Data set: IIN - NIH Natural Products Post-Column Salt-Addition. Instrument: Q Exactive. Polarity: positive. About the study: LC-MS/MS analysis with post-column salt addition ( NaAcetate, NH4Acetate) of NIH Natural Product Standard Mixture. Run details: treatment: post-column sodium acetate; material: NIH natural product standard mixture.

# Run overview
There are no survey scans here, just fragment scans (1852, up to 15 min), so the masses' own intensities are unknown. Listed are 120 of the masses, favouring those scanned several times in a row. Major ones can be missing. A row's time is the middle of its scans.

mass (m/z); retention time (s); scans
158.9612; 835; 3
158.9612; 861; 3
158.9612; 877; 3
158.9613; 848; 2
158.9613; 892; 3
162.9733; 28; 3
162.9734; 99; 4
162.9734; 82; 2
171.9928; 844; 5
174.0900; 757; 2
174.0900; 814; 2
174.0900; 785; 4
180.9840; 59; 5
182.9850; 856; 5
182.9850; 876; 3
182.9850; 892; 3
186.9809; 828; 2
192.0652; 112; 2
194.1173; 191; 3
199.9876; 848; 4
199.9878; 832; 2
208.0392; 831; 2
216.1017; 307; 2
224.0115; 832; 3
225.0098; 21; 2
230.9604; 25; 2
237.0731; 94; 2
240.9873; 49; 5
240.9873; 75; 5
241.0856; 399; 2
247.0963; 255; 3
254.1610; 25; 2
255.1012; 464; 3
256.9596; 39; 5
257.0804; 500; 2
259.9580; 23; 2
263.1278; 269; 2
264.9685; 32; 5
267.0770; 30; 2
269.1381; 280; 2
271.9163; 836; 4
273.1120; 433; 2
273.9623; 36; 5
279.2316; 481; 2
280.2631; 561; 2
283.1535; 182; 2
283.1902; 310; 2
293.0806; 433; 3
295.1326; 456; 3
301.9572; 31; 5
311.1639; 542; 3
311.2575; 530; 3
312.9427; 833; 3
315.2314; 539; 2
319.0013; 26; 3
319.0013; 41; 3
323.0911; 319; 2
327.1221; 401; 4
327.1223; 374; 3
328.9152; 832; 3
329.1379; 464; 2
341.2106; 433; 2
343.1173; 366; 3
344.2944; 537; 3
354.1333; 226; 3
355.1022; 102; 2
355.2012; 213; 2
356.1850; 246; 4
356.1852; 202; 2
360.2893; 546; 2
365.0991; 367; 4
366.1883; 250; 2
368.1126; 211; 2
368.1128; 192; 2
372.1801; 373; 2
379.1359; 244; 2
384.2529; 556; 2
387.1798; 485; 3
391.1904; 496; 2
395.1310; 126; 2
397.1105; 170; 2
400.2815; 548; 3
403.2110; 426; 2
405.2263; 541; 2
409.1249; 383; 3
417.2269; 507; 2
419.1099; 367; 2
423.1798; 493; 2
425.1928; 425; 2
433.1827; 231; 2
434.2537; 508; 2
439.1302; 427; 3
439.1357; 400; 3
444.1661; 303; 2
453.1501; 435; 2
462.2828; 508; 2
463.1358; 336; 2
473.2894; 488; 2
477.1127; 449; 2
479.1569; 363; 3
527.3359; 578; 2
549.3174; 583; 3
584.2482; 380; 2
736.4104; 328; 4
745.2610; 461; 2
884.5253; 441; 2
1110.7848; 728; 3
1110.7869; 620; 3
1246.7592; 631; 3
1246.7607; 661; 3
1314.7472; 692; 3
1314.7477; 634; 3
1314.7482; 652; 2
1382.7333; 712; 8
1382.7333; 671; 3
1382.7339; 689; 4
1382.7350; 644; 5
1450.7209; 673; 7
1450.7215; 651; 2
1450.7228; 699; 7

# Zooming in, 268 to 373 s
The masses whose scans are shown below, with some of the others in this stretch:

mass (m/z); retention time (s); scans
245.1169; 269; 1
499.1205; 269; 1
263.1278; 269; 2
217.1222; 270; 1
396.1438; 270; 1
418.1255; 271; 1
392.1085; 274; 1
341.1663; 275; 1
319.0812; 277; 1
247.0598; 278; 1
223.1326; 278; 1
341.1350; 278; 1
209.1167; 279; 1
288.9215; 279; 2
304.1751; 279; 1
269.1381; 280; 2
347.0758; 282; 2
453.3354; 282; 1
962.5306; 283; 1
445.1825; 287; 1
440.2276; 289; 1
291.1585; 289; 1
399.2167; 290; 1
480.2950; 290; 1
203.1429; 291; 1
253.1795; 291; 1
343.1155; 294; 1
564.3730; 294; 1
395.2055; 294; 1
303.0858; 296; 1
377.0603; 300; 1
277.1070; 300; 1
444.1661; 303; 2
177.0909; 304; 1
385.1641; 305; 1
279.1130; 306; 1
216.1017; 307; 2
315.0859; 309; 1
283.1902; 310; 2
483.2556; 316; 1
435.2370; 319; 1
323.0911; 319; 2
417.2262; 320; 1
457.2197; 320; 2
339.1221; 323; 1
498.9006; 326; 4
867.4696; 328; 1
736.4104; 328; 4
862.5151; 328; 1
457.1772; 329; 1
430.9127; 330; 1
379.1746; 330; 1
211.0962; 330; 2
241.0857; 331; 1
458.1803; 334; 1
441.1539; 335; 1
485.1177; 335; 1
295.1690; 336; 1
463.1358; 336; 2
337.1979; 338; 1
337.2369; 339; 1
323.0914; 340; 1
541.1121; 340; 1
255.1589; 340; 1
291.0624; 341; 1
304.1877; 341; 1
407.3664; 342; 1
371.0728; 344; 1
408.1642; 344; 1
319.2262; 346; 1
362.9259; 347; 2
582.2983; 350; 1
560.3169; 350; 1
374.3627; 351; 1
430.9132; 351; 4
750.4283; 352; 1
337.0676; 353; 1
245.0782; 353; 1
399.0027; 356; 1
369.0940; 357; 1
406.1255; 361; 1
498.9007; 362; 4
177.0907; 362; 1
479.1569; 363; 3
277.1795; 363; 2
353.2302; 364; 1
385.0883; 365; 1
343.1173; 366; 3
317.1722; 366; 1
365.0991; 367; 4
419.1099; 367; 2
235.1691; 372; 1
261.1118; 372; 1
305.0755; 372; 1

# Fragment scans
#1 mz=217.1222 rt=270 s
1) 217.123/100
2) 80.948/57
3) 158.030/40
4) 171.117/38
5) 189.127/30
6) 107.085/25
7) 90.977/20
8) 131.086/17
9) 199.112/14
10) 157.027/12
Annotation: Composition C14H17O2+; not identified further. Estimated probability 0.95.
Chance of each structure:
- CC1=CC2(C)CC3C=CCC13C(=O)C21CO1 as [M+H]+ 0.08
- Dehydrooreadone, CC1(C)C=CC(=O)C2C3C(=CCC21)COC3O as [M+H-H2O]+ 0.04
- other 0.88
Peak formulas, by exact mass:
- 217.123: precursor
- 199.112: C14H15O+ (loss of H2O)
- 189.127: C13H17O+ (loss of CO)
- 171.117: C13H15+ (loss of CH2O2)
- 131.086: C10H11+ (loss of C4H6O2)
- 107.085: C8H11+

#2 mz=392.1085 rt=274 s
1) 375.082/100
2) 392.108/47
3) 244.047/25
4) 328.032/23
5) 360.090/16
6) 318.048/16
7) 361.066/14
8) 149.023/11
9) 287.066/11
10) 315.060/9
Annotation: Precursor loses NH3 to 375.082, CH5N to 361.066. Ranked ion formulas (unconfirmed): C17H18N3O8+ 0.86. The first would be C17H17N3O8 as [M+H]+. Assuming C17H18N3O8+: assigned product ions: 375.082 C17H15N2O8+, 361.066 C16H13N2O8+, 315.060 C15H11N2O6+, 287.066 C14H11N2O5+, 149.023 C8H5O3+. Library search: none.

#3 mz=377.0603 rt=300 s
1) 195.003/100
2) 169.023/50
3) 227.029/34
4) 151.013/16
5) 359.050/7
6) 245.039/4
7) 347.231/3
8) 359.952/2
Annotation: No formula scored well. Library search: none.

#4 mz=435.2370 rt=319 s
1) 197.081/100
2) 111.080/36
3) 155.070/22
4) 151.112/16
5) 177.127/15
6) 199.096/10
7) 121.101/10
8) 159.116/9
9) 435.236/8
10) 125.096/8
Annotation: [M+H]+ of C24H34O7; probably Penicyrone B, COc1c(C)c(C(C)(O)C=C(C)C(O)C(C)=CC2(C)OC(C)C3(C)OC23)oc(=O)c1C or a near isomer. Estimated probability 0.73.
Chance of each structure for C24H34O7 [M+H]+:
- Penicyrone B, COc1c(C)c(C(C)(O)C=C(C)C(O)C(C)=CC2(C)OC(C)C3(C)OC23)oc(=O)c1C 0.07
- Verrucosidinol, COc1c(C)c(C(C)(O)C(O)C(C)=CC(C)=CC2(C)OC(C)C3(C)OC23)oc(=O)c1C 0.06
- other 0.87
Peak formulas, by exact mass:
- 435.236: precursor
- 199.096: C10H15O4+
- 197.081: C10H13O4+
- 177.127: C12H17O+
- 159.116: C12H15+
- 155.070: C8H11O3+
- 151.112: C10H15O+
- 125.096: C8H13O+
- 121.101: C9H13+
- 111.080: C7H11O+

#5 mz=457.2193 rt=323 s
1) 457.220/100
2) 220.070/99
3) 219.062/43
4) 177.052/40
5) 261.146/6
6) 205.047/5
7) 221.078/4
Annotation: Appears at about the same time as scan 4, and the two masses fit one molecule, C24H34O7, as [M+H]+ there and [M+Na]+ here. That would make the ion C24H34NaO7+.
Chance of each structure for C24H34O7 [M+Na]+:
- Penicyrone B, COc1c(C)c(C(C)(O)C=C(C)C(O)C(C)=CC2(C)OC(C)C3(C)OC23)oc(=O)c1C 0.23
- Verrucosidinol, COc1c(C)c(C(C)(O)C(O)C(C)=CC(C)=CC2(C)OC(C)C3(C)OC23)oc(=O)c1C 0.12
- Methyl norpenicyrone, COc1cc(=O)oc(C(C)(O)C=C(C)C(OC)C(C)=CC2(C)OC(C)C3(C)OC23)c1C 0.05
- other 0.60
Peak formulas, by exact mass:
- 457.220: precursor
- 261.146: C14H22NaO3+
- 220.070: C10H13NaO4+•
- 219.062: C10H12NaO4+
- 205.047: C9H10NaO4+
- 177.052: C8H10NaO3+

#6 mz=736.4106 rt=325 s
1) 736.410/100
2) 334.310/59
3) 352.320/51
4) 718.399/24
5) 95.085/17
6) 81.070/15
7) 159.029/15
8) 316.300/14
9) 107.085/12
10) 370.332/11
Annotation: C35H62NO15+; most likely C35H61NO15 as [M+H]+. No structure assigned. Estimated probability 0.80. Likely class: Carboxylic acids and derivatives.
Peak formulas, by exact mass:
- 736.410: precursor
- 718.399: C35H60NO14+ (loss of H2O)
- 370.332: C22H44NO3+
- 352.320: C22H42NO2+
- 334.310: C22H40NO+
- 316.300: C22H38N+
- 159.029: C6H7O5+
- 107.085: C8H11+
- 95.085: C7H11+
- 81.070: C6H9+

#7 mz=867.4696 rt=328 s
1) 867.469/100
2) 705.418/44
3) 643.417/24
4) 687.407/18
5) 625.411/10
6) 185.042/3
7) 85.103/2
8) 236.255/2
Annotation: [M+Na]+ of C43H72O16; probably Cyclopassifloside III, CC(CCC(O)(COC1OC(CO)C(O)C(O)C1O)C(C)C)C1CCC2(C)C3CCC4C(C)(C(=O)OC5OC(CO)C(O)C(O)C5O)C(O)CC(O)C45CC35CCC12C or a near isomer. Estimated probability 0.77.
Chance of each structure for C43H72O16 [M+Na]+:
- Cyclopassifloside III, CC(CCC(O)(COC1OC(CO)C(O)C(O)C1O)C(C)C)C1CCC2(C)C3CCC4C(C)(C(=O)OC5OC(CO)C(O)C(O)C5O)C(O)CC(O)C45CC35CCC12C 0.20
- other 0.80
Peak formulas, by exact mass:
- 867.469: precursor
- 705.418: C37H62NaO11+
- 687.407: C37H60NaO10+
- 185.042: C6H10NaO5+

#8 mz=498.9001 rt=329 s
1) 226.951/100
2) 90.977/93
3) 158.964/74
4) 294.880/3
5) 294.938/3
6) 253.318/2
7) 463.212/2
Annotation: Likely salt cluster ion. Estimated probability 0.96.

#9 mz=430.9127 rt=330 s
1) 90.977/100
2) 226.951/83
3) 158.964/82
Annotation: Likely salt cluster ion. Estimated probability 0.84.

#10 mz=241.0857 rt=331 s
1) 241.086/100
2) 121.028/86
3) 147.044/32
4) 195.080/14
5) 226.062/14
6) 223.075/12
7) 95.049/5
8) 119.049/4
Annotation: Tentatively 4'-Hydroxyflavanone, O=C1CC(c2ccc(O)cc2)Oc2ccccc21 or a related isomer (C15H12O3, [M+H]+). Estimated probability 0.67. Likely class: Linear 1,3-diarylpropanoids.
Chance of each structure for C15H12O3 [M+H]+:
- 4'-Hydroxyflavanone, O=C1CC(c2ccc(O)cc2)Oc2ccccc21 0.11
- 2',4-Dihydroxychalcone, O=C(C=Cc1ccc(O)cc1)c1ccccc1O 0.07
- 2-(3-hydroxyphenyl)-2,3-dihydro-4H-chromen-4-one, O=C1CC(c2cccc(O)c2)Oc2ccccc21 0.06
- 2,2'-Dihydroxychalcone, O=C(C=Cc1ccccc1O)c1ccccc1O 0.04
- 3,2'-Dihydroxychalcone, O=C(C=Cc1cccc(O)c1)c1ccccc1O 0.03
- other 0.69
Peak formulas, by exact mass:
- 241.086: precursor
- 226.062: C14H10O3+•
- 223.075: C15H11O2+ (loss of H2O)
- 195.080: C14H11O+ (loss of CH2O2)
- 147.044: C9H7O2+ (loss of C6H6O)
- 121.028: C7H5O2+
- 119.049: C8H7O+
- 95.049: C6H7O+

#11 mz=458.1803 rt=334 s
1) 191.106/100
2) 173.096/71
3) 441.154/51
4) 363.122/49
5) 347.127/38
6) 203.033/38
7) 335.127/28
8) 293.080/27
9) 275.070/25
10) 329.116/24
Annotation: C24H24O8, seen as [M+NH4]+. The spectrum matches Butyrolactone III, CC1(C)OC1Cc1cc(CC2(C(=O)OC)OC(=O)C(O)=C2c2ccc(O)cc2)ccc1O (MSI level 2). Class: Lipids and lipid-like molecules / Fatty Acyls.
Peak formulas, by exact mass:
- 441.154: C24H25O8+ (loss of NH3)
- 363.122: C22H19O5+
- 347.127: C22H19O4+
- 335.127: C21H19O4+
- 329.116: C22H17O3+
- 293.080: C18H13O4+
- 203.033: C11H7O4+
- 191.106: C12H15O2+ (*Cc1ccc(O)c(CC2OC2(C)C)c1)
- 173.096: C12H13O+

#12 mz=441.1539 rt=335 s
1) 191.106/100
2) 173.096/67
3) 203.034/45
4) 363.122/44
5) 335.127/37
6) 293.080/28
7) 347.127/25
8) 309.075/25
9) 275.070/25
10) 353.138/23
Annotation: Appears at about the same time as scan 11, and together they fit one molecule, C24H24O8, as [M+NH4]+ there and [M+H]+ here. Without that clue: Likely calcium adduct ion: CaC16H30N2O8Na+. Estimated probability 0.59.

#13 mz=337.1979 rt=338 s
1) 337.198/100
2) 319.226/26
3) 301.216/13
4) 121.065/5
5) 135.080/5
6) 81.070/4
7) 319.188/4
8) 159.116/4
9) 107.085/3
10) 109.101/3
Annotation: Precursor loses H2O to 319.188. No formula scored well. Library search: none.

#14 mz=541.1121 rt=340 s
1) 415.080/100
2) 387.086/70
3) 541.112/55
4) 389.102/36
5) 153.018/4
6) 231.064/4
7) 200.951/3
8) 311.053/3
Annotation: C30H20O10, seen as [M+H]+. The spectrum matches Volkensiflavone, O=C1c2c(O)cc(O)cc2OC(c2ccc(O)cc2)C1c1c(O)cc(O)c2c(=O)cc(-c3ccc(O)cc3)oc12 (MSI level 2). No standard was run, so an isomer is possible. (Phenylpropanoids and polyketides / Flavonoids).
Peak formulas, by exact mass:
- 541.112: precursor
- 415.080: C24H15O7+
- 389.102: C23H17O6+
- 387.086: C23H15O6+
- 231.064: C13H11O4+
- 153.018: C7H5O4+

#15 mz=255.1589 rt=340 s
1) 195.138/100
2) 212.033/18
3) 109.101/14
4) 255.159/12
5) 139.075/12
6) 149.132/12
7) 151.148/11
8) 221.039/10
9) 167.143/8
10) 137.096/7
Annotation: C14H23O4+; most likely C14H22O4 as [M+H]+. No structure assigned. Estimated probability 0.89.
Peak formulas, by exact mass:
- 255.159: precursor
- 195.138: C12H19O2+ (loss of C2H4O2)
- 167.143: C11H19O+ (loss of C3H4O3)
- 151.148: C11H19+
- 149.132: C11H17+
- 139.075: C8H11O2+
- 137.096: C9H13O+
- 109.101: C8H13+

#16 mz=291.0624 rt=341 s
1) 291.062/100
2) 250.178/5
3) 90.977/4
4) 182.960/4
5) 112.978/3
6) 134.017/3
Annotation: Likely inorganic or metal-containing ion. Estimated probability 0.65.

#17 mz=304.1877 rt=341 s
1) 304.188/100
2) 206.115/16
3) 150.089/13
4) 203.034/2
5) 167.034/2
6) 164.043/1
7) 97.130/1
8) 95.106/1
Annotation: Tentative composition C16H27NNaO3+. Estimated probability 0.72.
Peak formulas, by exact mass:
- 304.188: precursor
- 206.115: C10H17NNaO2+ (loss of C6H10O)
- 150.089: C7H13NNaO+

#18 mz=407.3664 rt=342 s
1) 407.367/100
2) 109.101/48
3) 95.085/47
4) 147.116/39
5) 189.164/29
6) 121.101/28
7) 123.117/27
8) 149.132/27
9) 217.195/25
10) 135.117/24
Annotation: Composition C30H47+; not identified further. Estimated probability 0.97.
Peak formulas, by exact mass:
- 407.367: precursor
- 217.195: C16H25+
- 189.164: C14H21+
- 149.132: C11H17+
- 147.116: C11H15+
- 135.117: C10H15+
- 123.117: C9H15+
- 121.101: C9H13+
- 109.101: C8H13+
- 95.085: C7H11+

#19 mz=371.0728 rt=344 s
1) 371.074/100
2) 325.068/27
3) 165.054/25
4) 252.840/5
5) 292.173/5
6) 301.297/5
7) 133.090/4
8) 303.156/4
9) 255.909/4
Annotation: Tentative composition C17H16NaO8+. Estimated probability 0.72.
Peak formulas, by exact mass:
- 371.074: precursor
- 325.068: C16H14NaO6+ (loss of CH2O2)
- 165.054: C9H9O3+

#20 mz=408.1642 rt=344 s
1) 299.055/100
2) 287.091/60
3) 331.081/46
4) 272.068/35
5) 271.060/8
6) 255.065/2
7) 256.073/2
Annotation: C20H26NO8+; most likely C20H22O8 as [M+NH4]+. No structure assigned. Estimated probability 0.98. Likely class: Benzene and substituted derivatives.
Chance of each structure for C20H22O8 [M+NH4]+:
- CCCOC(=O)c1c(O)cc(C)cc1Oc1c(OC)cc(O)cc1C(=O)OC (in silico) 0.20
- other 0.80
Peak formulas, by exact mass:
- 331.081: C17H15O7+
- 287.091: C16H15O5+
- 272.068: C15H12O5+•

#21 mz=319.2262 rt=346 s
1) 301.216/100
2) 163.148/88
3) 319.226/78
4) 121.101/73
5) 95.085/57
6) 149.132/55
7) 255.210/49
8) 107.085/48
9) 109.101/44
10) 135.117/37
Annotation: Composition C20H31O3+; not identified further. Estimated probability 1.00. Likely class: Prenol lipids.
Peak formulas, by exact mass:
- 319.226: precursor
- 301.216: C20H29O2+ (loss of H2O)
- 255.210: C19H27+ (loss of CH2O2 + H2O)
- 163.148: C12H19+
- 149.132: C11H17+
- 135.117: C10H15+
- 121.101: C9H13+
- 109.101: C8H13+
- 107.085: C8H11+
- 95.085: C7H11+

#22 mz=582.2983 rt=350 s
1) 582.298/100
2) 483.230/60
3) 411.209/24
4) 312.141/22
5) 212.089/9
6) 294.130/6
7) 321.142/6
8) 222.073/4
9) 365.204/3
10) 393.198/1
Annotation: C26H45N3O10, [M+Na]+, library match (level 2). SMILES CC(O)C(=O)NC(C(=O)OC(C(=O)NC(C(=O)OC(C)C(=O)NC(C(=O)O)C(C)C)C(C)C)C(C)C)C(C)C. Compound class: Organic acids and derivatives > Peptidomimetics.
Peak formulas, by exact mass:
- 582.298: precursor
- 483.230: C21H36N2NaO9+ (loss of C5H9NO)
- 411.209: C18H32N2NaO7+
- 393.198: C18H30N2NaO6+
- 365.204: C17H30N2NaO5+
- 321.142: C14H22N2NaO5+
- 312.141: C13H23NNaO6+
- 294.130: C13H21NNaO5+
- 222.073: C9H13NNaO4+
- 212.089: C8H15NNaO4+

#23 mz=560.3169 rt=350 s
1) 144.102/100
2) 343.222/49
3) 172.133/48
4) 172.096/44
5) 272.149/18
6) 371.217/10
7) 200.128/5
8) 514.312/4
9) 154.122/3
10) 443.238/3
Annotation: Elutes with scan 22, and the two masses fit one molecule, C26H45N3O10, as [M+Na]+ there and [M+H]+ here. That would make the ion C26H46N3O10+.
Chance of each structure for C26H45N3O10 [M+H]+:
- CC(O)C(=O)NC(C(=O)OC(C(=O)NC(C(=O)OC(C)C(=O)NC(C(=O)O)C(C)C)C(C)C)C(C)C)C(C)C 0.18
- CC(OC(=O)C(NC(=O)C(OC(=O)C(NC(=O)C(C)OC(=O)C(N)C(C)C)C(C)C)C(C)C)C(C)C)C(=O)O 0.05
- other 0.77
Peak formulas, by exact mass:
- 514.312: C25H44N3O8+ (loss of CH2O2)
- 371.217: C18H31N2O6+
- 343.222: C17H31N2O5+
- 272.149: C13H22NO5+
- 200.128: C10H18NO3+
- 172.133: C9H18NO2+
- 172.096: C8H14NO3+
- 144.102: C7H14NO2+

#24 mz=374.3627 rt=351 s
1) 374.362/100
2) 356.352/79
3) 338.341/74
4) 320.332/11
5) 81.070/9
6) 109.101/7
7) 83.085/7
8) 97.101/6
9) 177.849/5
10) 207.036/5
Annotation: Composition C22H48NO3+; not identified further. Estimated probability 1.00.
Peak formulas, by exact mass:
- 374.362: precursor
- 356.352: C22H46NO2+ (loss of H2O)
- 338.341: C22H44NO+ (loss of 2 H2O)
- 109.101: C8H13+
- 97.101: C7H13+
- 83.085: C6H11+
- 81.070: C6H9+

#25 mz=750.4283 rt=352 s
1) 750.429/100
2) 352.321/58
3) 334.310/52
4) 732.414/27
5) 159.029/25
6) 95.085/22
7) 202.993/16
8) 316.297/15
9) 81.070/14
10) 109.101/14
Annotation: Composition C36H64NO15+; not identified further. Estimated probability 0.93.
Peak formulas, by exact mass:
- 750.429: precursor
- 732.414: C36H62NO14+ (loss of H2O)
- 352.321: C22H42NO2+
- 334.310: C22H40NO+
- 159.029: C6H7O5+
- 109.101: C8H13+
- 95.085: C7H11+
- 81.070: C6H9+

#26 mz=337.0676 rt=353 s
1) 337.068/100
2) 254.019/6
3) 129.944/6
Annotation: C17H14NaO6+; most likely C17H14O6 as [M+Na]+. No structure assigned. This scan alone may not settle the call. Estimated probability 0.72.
Chance of each structure for C17H14O6 [M+Na]+:
- Velutin, COc1cc(O)c2c(=O)cc(-c3ccc(O)c(OC)c3)oc2c1 0.26
- 4'-methylchrysoeriol, COc1ccc(-c2cc(=O)c3c(O)cc(O)cc3o2)cc1OC 0.04
- other 0.70
Peak formulas, by exact mass:
- 337.068: precursor
- 254.019: C12H7NaO5+•

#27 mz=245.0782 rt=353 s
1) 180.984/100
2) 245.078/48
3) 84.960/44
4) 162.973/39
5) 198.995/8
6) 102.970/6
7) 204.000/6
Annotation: Tentative composition C12H14NaO4+. Another ion of the same compound would help confirm this. Much of the strong signal is not assigned to this ion.

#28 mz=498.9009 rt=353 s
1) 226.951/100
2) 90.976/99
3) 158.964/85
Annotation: Likely salt cluster ion. Estimated probability 0.96.

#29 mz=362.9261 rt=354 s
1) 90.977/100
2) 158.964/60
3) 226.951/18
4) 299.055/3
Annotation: Likely salt cluster ion. Estimated probability 0.94.

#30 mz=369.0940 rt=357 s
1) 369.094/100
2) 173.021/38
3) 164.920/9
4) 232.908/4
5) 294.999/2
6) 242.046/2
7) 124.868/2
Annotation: Tentative composition C18H18NaO7+. This scan alone may not settle the call. Estimated probability 0.79.
Peak formulas, by exact mass:
- 369.094: precursor
- 173.021: C8H6NaO3+

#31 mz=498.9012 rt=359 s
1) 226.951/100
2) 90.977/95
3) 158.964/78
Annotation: Likely salt cluster ion. Estimated probability 0.96.

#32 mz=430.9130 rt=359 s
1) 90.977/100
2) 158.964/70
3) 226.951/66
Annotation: Likely salt cluster ion. Estimated probability 0.84.

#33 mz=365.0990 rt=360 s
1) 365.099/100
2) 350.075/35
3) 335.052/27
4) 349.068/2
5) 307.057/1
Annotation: Tentatively 6-Demethoxytangeretin, COc1ccc(-c2cc(=O)c3c(OC)cc(OC)c(OC)c3o2)cc1 or a related isomer (C19H18O6, [M+Na]+). Estimated probability 0.61. Likely class: Flavonoids.
Peak formulas, by exact mass:
- 365.099: precursor
- 350.075: C18H15NaO6+•
- 349.068: C18H14NaO6+ (loss of CH4)
- 335.052: C17H12NaO6+ (loss of C2H6)

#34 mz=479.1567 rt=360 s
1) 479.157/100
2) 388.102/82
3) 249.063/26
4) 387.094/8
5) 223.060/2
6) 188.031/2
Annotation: C27H24N2NaO5+; most likely C27H24N2O5 as [M+Na]+. No structure assigned. Estimated probability 0.87.
Peak formulas, by exact mass:
- 479.157: precursor
- 388.102: C20H17N2NaO5+•
- 387.094: C20H16N2NaO5+ (loss of C7H8)
- 249.063: C13H10N2NaO2+

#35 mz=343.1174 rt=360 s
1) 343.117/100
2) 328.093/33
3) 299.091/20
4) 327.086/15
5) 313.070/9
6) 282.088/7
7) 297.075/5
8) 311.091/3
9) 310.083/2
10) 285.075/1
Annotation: Elutes with scan 33, and the two masses fit one molecule, C19H18O6, as [M+Na]+ there and [M+H]+ here. So this ion is probably C19H19O6+.
Chance of each structure for C19H18O6 [M+H]+:
- zapotin, COc1cccc(OC)c1-c1cc(=O)c2c(OC)c(OC)ccc2o1 0.11
- other 0.89
Peak formulas, by exact mass:
- 343.117: precursor
- 328.093: C18H16O6+•
- 327.086: C18H15O6+ (loss of CH4)
- 313.070: C17H13O6+ (loss of C2H6)
- 311.091: C18H15O5+ (loss of CH4O)
- 299.091: C17H15O5+ (loss of C2H4O)
- 297.075: C17H13O5+ (loss of C2H6O)
- 282.088: C17H14O4+•

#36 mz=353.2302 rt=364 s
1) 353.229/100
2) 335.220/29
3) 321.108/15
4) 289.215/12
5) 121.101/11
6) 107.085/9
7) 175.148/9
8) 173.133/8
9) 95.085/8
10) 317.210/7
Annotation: Precursor loses H2O to 335.220, CH2O2 + H2O to 289.215. No formula scored well. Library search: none.

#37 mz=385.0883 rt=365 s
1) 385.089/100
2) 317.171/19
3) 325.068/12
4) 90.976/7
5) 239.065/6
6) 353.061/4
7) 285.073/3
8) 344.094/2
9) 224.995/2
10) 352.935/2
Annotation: Tentative composition C18H18NaO8+. This scan alone may not settle the call.

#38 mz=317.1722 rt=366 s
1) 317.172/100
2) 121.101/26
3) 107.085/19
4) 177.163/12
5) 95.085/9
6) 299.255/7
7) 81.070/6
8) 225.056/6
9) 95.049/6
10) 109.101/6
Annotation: Tentative composition C17H26NaO4+. Estimated probability 0.77.
Peak formulas, by exact mass:
- 317.172: precursor
- 177.163: C13H21+
- 121.101: C9H13+
- 109.101: C8H13+
- 107.085: C8H11+
- 95.085: C7H11+
- 95.049: C6H7O+
- 81.070: C6H9+

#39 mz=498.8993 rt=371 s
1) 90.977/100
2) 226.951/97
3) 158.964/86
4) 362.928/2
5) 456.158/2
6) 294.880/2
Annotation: Likely salt cluster ion. Estimated probability 0.96.

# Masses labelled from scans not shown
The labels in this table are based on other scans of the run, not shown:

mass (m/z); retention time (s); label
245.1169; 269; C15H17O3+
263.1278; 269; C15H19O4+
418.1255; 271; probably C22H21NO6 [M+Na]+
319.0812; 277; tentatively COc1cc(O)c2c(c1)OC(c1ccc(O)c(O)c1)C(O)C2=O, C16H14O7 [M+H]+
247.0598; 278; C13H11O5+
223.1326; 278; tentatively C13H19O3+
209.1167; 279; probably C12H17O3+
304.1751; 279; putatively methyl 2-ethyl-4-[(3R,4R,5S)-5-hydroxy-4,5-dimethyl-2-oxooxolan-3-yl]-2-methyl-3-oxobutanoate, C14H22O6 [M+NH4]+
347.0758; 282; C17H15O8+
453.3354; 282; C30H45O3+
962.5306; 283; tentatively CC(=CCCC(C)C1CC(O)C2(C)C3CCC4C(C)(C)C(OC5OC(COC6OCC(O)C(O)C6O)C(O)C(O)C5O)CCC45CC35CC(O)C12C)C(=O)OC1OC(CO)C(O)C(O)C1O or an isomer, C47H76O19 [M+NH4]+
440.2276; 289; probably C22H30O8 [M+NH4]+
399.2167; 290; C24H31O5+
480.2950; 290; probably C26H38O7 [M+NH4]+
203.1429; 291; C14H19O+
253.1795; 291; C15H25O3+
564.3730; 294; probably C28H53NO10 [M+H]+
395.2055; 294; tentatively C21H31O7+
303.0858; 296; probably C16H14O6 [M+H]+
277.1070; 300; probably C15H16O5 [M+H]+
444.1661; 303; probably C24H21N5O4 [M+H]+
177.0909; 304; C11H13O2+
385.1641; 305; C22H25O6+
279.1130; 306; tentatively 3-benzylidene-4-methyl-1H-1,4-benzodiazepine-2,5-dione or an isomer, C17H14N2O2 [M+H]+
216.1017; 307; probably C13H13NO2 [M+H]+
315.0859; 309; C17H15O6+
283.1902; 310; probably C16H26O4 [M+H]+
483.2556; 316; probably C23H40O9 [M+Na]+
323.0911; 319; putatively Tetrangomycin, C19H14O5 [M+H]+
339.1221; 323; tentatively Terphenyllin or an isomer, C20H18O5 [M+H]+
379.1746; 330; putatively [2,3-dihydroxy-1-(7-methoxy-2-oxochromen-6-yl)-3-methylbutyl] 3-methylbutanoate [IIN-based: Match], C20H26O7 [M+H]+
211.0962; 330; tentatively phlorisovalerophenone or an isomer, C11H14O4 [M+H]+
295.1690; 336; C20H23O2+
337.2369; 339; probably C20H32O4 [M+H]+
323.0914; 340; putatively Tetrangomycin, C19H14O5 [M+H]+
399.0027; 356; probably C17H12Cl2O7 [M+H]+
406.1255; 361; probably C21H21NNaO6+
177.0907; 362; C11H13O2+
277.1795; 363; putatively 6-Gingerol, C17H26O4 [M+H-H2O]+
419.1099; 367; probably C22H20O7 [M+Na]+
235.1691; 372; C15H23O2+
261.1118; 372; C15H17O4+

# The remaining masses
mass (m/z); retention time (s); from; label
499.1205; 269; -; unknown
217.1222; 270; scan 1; C14H17O2+
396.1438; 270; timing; probably [M+H]+ of the molecule that gives 418.1255 (C22H21NO6)
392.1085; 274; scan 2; unknown
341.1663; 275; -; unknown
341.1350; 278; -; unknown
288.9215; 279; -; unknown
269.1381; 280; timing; probably [M+H-H2O]+ of the molecule that gives 304.1751 (C14H22O6)
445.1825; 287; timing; probably [M+Na]+ of the molecule that gives 440.2276 (C22H30O8)
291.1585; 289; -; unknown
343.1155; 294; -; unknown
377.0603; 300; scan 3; unknown
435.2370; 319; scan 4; likely Penicyrone B or an isomer, C24H34O7 [M+H]+
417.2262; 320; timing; probably [M+H-H2O]+ of the molecule that gives 435.2370 (likely Penicyrone B or an isomer)
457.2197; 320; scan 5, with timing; probably [M+Na]+ of the molecule that gives 435.2370 (likely Penicyrone B or an isomer)
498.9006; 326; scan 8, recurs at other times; probably a salt cluster ion (perhaps background, or a peak's tail)
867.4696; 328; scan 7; likely Cyclopassifloside III or an isomer, C43H72O16 [M+Na]+
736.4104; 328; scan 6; probably C35H61NO15 [M+H]+
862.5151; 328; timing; probably [M+NH4]+ of the molecule that gives 867.4696 (likely Cyclopassifloside III or an isomer)
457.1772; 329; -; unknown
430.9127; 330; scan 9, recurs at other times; probably a salt cluster ion (perhaps background, or a peak's tail)
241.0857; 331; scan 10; tentatively 4'-Hydroxyflavanone or an isomer, C15H12O3 [M+H]+
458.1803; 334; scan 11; putatively Butyrolactone III, C24H24O8 [M+NH4]+
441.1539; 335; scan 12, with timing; probably [M+H]+ of the molecule that gives 458.1803 (putatively Butyrolactone III)
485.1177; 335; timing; probably [M+2Na-H]+ of the molecule that gives 458.1803 (putatively Butyrolactone III)
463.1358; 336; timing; probably [M+Na]+ of the molecule that gives 458.1803 (putatively Butyrolactone III)
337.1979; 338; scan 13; unknown
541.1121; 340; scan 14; putatively Volkensiflavone, C30H20O10 [M+H]+
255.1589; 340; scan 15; probably C14H22O4 [M+H]+
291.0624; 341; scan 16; probably an inorganic or metal-containing ion
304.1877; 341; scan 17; tentatively C16H27NNaO3+
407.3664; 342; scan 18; C30H47+
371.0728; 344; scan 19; tentatively C17H16NaO8+
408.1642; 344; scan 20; probably C20H22O8 [M+NH4]+
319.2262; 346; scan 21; C20H31O3+
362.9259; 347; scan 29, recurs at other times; probably a salt cluster ion (perhaps background, or a peak's tail)
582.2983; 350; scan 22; putatively CC(O)C(=O)NC(C(=O)OC(C(=O)NC(C(=O)OC(C)C(=O)NC(C(=O)O)C(C)C)C(C)C)C(C)C)C(C)C, C26H45N3O10 [M+Na]+
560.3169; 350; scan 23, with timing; probably [M+H]+ of the molecule that gives 582.2983 (C26H45N3O10)
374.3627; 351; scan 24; C22H48NO3+
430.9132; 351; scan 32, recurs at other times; probably a salt cluster ion (perhaps background, or a peak's tail)
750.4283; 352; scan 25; C36H64NO15+
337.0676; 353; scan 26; probably C17H14O6 [M+Na]+
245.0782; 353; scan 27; tentatively C12H14NaO4+ (the spectrum may be mixed)
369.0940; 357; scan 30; tentatively C18H18NaO7+
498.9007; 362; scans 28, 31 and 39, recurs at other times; probably a salt cluster ion (perhaps background, or a peak's tail)
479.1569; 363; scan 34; probably C27H24N2O5 [M+Na]+
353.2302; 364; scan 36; unknown
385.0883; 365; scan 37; tentatively C18H18NaO8+
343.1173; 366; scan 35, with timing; probably [M+H]+ of the molecule that gives 365.0991 (tentatively 6-Demethoxytangeretin or an isomer)
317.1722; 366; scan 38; tentatively C17H26NaO4+
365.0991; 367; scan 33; tentatively 6-Demethoxytangeretin or an isomer, C19H18O6 [M+Na]+
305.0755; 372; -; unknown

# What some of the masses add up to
- At 271 s, 2 masses probably come from one molecule, C22H21NO6: 418.1255 [M+Na]+ and 396.1438 [M+H]+.
- At 279 s, 2 masses probably come from one molecule, putatively methyl 2-ethyl-4-[(3R,4R,5S)-5-hydroxy-4,5-dimethyl-2-oxooxolan-3-yl]-2-methyl-3-oxobutanoate (C14H22O6): 304.1751 [M+NH4]+ and 269.1381 [M+H-H2O]+.
- At 289 s, 2 masses probably come from one molecule, C22H30O8: 440.2276 [M+NH4]+ and 445.1825 [M+Na]+.
- At 319 s, 3 masses probably come from one molecule, likely Penicyrone B or an isomer (C24H34O7): 435.2370 [M+H]+, 457.2197 [M+Na]+ and 417.2262 [M+H-H2O]+.
- At 328 s, 2 masses probably come from one molecule, likely Cyclopassifloside III or an isomer (C43H72O16): 867.4696 [M+Na]+ and 862.5151 [M+NH4]+.
- At 334 s, 4 masses probably come from one molecule, putatively Butyrolactone III (C24H24O8): 458.1803 [M+NH4]+, 441.1539 [M+H]+, 463.1358 [M+Na]+ and 485.1177 [M+2Na-H]+.
- At 350 s, 2 masses probably come from one molecule, putatively CC(O)C(=O)NC(C(=O)OC(C(=O)NC(C(=O)OC(C)C(=O)NC(C(=O)O)C(C)C)C(C)C)C(C)C)C(C)C (C26H45N3O10): 582.2983 [M+Na]+ and 560.3169 [M+H]+.
- At 367 s, 2 masses probably come from one molecule, tentatively 6-Demethoxytangeretin or an isomer (C19H18O6): 365.0991 [M+Na]+ and 343.1173 [M+H]+.